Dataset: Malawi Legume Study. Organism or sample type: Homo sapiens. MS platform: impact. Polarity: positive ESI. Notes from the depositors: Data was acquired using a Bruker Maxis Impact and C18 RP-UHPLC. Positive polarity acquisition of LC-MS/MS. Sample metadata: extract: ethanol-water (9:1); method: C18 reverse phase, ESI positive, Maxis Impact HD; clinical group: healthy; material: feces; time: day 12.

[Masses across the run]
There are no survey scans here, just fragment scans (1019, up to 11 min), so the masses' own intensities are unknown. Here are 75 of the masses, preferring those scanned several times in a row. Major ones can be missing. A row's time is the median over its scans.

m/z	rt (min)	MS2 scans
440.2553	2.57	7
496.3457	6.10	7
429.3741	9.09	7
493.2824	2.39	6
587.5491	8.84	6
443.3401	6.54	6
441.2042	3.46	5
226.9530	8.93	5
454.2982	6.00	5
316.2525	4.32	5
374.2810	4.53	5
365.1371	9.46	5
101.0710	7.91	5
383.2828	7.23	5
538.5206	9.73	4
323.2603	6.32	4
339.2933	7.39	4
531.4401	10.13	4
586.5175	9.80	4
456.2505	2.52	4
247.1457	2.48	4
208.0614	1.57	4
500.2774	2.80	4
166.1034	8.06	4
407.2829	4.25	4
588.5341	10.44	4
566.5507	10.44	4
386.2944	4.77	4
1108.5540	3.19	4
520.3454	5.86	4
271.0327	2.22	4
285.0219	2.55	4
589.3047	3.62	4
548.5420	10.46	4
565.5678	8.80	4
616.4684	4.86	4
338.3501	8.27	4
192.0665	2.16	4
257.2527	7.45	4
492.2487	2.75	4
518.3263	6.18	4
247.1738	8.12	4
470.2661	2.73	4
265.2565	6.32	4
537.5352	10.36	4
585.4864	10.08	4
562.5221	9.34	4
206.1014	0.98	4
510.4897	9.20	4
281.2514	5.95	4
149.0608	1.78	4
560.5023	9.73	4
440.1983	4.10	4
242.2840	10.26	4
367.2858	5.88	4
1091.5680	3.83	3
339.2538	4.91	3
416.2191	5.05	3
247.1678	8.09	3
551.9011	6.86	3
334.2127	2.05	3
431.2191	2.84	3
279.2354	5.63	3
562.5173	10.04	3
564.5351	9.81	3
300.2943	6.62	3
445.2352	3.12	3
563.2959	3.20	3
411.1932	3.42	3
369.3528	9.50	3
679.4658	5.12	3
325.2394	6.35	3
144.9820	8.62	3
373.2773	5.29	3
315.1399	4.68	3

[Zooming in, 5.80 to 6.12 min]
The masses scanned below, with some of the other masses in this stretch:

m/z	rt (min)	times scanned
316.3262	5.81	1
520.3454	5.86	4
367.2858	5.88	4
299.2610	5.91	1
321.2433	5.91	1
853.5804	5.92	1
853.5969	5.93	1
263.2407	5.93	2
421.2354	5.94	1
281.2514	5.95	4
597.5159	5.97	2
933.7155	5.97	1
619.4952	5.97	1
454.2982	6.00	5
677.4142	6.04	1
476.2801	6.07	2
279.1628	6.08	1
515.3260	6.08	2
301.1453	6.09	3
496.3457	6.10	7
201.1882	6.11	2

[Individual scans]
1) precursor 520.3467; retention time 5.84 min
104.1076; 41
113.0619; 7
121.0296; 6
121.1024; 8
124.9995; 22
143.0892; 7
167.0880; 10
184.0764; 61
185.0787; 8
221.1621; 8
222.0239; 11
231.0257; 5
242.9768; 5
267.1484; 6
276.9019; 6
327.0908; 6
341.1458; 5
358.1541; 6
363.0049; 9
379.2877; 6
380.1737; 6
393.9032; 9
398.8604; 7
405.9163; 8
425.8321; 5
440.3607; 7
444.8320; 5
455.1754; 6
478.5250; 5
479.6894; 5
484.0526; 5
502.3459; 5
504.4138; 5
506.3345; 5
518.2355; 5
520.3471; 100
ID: Low-mass fragments fit 121.1024 C9H13+, 104.1076 C5H14NO+.

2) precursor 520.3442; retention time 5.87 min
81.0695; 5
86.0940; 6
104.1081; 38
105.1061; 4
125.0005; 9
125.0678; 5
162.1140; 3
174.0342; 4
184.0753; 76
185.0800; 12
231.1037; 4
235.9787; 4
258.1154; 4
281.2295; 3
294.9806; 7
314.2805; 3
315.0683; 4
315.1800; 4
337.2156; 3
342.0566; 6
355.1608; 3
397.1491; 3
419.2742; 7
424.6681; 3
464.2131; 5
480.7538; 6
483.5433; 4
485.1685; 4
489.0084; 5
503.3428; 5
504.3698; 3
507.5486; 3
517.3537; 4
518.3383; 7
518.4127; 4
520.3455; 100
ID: Low-mass fragments fit 104.1081 C5H14NO+. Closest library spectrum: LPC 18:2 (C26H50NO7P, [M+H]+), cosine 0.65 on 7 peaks; too weak to name it.

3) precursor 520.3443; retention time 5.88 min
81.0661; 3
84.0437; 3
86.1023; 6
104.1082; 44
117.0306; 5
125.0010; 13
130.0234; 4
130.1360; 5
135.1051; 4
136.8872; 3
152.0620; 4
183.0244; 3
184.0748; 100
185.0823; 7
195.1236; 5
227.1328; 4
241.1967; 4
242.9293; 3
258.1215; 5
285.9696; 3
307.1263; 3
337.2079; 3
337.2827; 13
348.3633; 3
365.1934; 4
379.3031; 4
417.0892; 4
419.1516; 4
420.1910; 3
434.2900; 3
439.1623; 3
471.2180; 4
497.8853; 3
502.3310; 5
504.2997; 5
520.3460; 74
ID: Low-mass fragments fit 104.1082 C5H14NO+. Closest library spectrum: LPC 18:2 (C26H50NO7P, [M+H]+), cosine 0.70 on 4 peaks; too weak to name it.

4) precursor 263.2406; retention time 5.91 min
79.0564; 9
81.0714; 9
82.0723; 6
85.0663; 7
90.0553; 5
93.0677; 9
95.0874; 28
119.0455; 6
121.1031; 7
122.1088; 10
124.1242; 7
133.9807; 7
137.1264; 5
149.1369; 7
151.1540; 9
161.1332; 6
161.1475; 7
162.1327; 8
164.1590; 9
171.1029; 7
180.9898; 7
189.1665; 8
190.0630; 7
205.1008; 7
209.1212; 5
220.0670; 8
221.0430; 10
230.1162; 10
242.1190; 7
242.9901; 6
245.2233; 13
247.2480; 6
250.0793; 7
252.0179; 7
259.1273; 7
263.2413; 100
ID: Not annotated.

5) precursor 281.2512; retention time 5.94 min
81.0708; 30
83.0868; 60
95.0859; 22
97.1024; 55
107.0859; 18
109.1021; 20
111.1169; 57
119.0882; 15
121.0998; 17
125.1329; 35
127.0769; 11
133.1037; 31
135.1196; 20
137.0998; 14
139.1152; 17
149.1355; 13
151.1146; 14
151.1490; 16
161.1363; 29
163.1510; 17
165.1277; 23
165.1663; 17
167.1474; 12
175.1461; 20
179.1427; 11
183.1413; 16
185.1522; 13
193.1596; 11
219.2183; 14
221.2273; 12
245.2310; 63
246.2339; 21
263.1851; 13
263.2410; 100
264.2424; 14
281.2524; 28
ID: Neutral losses: H2O to 263.2410, 2 H2O to 245.2310. Low-mass fragments fit 81.0708 C6H9+.

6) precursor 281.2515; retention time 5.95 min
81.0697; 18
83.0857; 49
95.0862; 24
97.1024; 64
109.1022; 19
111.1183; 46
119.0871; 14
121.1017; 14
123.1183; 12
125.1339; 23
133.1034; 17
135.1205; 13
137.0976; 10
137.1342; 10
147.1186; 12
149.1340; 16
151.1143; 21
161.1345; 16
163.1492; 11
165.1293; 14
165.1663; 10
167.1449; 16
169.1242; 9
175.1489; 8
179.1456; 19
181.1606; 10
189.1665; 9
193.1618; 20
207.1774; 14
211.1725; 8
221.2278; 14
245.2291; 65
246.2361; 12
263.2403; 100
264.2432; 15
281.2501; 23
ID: Neutral losses: H2O to 263.2403, 2 H2O to 245.2291. Low-mass fragments fit 81.0697 C6H9+.

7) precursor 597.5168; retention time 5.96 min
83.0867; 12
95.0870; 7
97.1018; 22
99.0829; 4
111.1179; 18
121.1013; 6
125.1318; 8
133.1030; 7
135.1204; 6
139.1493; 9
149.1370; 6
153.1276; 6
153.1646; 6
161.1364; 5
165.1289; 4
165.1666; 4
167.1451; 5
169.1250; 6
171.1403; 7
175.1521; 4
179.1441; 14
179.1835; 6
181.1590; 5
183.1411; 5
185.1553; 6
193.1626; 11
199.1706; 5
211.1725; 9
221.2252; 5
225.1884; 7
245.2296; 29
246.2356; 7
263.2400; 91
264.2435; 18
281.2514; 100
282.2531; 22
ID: Low-mass fragments fit 153.1646 C11H21+, 139.1493 C10H19+, 125.1318 C9H17+, 121.1013 C9H13+, 111.1179 C8H15+, 97.1018 C7H13+, 83.0867 C6H11+.

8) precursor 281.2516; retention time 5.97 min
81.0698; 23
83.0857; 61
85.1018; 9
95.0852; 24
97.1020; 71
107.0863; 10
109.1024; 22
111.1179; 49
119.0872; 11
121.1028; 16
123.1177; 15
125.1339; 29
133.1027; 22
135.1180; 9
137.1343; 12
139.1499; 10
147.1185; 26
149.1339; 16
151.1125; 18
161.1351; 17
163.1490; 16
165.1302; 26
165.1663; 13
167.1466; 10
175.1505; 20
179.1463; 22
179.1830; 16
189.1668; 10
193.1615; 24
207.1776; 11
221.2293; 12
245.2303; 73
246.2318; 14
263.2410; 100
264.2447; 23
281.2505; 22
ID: Neutral losses: H2O to 263.2410, 2 H2O to 245.2303, C2H4O2 to 221.2293. Low-mass fragments fit 81.0698 C6H9+.

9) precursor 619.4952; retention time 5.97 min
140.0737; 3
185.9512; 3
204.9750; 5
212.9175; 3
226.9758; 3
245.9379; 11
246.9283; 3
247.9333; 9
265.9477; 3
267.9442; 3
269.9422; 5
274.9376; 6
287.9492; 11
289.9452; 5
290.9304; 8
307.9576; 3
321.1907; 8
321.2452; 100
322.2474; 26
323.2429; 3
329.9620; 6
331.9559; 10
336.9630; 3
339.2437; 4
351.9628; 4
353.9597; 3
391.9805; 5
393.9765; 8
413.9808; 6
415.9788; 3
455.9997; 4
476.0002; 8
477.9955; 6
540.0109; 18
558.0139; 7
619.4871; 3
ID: The ion is C36H68NaO6+.
Annotated peaks:
  619.4871 precursor
  321.2452 C20H33O3+

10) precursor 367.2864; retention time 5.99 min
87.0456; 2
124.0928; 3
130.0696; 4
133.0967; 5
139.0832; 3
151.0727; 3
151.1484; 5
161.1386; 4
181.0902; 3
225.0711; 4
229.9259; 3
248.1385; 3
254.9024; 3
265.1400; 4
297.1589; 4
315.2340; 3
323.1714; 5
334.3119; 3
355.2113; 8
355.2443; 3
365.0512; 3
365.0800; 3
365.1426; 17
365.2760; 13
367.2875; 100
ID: Low-mass fragments fit 161.1386 C6H17N4O+, 151.1484 C11H19+, 133.0967 C5H13N2O2+.

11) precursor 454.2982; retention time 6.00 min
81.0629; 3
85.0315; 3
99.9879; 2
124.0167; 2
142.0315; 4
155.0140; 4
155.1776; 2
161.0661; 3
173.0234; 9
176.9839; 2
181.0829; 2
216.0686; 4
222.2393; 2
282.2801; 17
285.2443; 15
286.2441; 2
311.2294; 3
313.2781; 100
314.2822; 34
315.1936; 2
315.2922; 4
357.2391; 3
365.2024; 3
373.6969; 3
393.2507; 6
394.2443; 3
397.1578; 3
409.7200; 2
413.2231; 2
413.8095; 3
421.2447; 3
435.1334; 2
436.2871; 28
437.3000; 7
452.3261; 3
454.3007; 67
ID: Neutral losses: H2O to 436.2871, C2H8NO4P to 313.2781.

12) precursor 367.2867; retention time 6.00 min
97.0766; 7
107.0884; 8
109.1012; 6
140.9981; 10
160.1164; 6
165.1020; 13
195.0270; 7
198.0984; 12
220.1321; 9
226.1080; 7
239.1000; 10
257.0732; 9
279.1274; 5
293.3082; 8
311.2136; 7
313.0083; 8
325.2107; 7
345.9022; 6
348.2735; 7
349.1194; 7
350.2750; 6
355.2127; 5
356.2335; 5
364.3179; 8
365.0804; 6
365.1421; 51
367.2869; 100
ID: Low-mass fragments fit 109.1012 C8H13+, 97.0766 C5H9N2+.

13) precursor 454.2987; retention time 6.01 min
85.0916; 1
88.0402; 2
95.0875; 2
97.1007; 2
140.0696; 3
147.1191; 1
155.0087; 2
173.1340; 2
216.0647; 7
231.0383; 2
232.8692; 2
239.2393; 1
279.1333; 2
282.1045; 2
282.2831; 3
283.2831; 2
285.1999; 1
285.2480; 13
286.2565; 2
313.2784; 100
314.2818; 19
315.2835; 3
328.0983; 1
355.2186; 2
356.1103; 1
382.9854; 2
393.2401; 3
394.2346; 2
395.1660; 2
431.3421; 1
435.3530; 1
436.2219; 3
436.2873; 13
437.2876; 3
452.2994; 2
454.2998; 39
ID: Best ion formula, uncertain: C28H40NO4+. This scan alone may not settle the call.
Annotated peaks:
  454.2998 precursor
  436.2873 C28H38NO3+ (H2O lost)
  216.0647 C12H10NO3+

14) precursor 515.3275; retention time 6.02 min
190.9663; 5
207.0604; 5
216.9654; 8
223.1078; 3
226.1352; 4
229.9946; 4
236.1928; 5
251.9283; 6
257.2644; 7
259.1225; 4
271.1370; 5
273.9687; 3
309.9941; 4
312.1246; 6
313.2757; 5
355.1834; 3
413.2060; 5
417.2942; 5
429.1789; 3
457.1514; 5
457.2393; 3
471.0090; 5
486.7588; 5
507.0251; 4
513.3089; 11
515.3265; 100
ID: The ion is C29H49NaO4P+. Another ion of the same compound would help confirm this.

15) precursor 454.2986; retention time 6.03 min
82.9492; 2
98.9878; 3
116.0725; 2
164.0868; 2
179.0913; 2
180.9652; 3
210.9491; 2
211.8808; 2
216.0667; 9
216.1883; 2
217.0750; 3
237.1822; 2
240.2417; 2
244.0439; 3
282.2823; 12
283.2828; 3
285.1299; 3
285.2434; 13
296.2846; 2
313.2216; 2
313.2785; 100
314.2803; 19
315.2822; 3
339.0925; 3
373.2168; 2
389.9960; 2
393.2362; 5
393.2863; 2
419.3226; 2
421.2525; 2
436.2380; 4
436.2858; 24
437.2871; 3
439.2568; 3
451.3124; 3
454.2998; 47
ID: Best ion formula, uncertain: C28H40NO4+. This scan alone may not settle the call.
Annotated peaks:
  454.2998 precursor
  436.2858 C28H38NO3+ (H2O lost)
  285.2434 C17H33O3+
  216.0667 C12H10NO3+

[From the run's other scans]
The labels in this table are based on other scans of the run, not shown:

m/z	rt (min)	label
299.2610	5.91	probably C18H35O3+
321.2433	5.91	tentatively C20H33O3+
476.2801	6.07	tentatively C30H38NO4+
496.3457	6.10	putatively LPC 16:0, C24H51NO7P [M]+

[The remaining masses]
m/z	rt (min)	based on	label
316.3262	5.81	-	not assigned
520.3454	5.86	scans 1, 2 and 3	not assigned
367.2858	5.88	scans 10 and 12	not assigned
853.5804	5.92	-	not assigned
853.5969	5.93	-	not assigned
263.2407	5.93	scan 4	not assigned
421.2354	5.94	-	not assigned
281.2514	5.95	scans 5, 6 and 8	not assigned
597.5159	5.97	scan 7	not assigned
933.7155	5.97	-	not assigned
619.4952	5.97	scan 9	C36H68NaO6+
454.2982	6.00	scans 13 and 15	tentatively C28H40NO4+
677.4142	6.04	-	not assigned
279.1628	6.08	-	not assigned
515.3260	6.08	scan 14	probably C29H49NaO4P+
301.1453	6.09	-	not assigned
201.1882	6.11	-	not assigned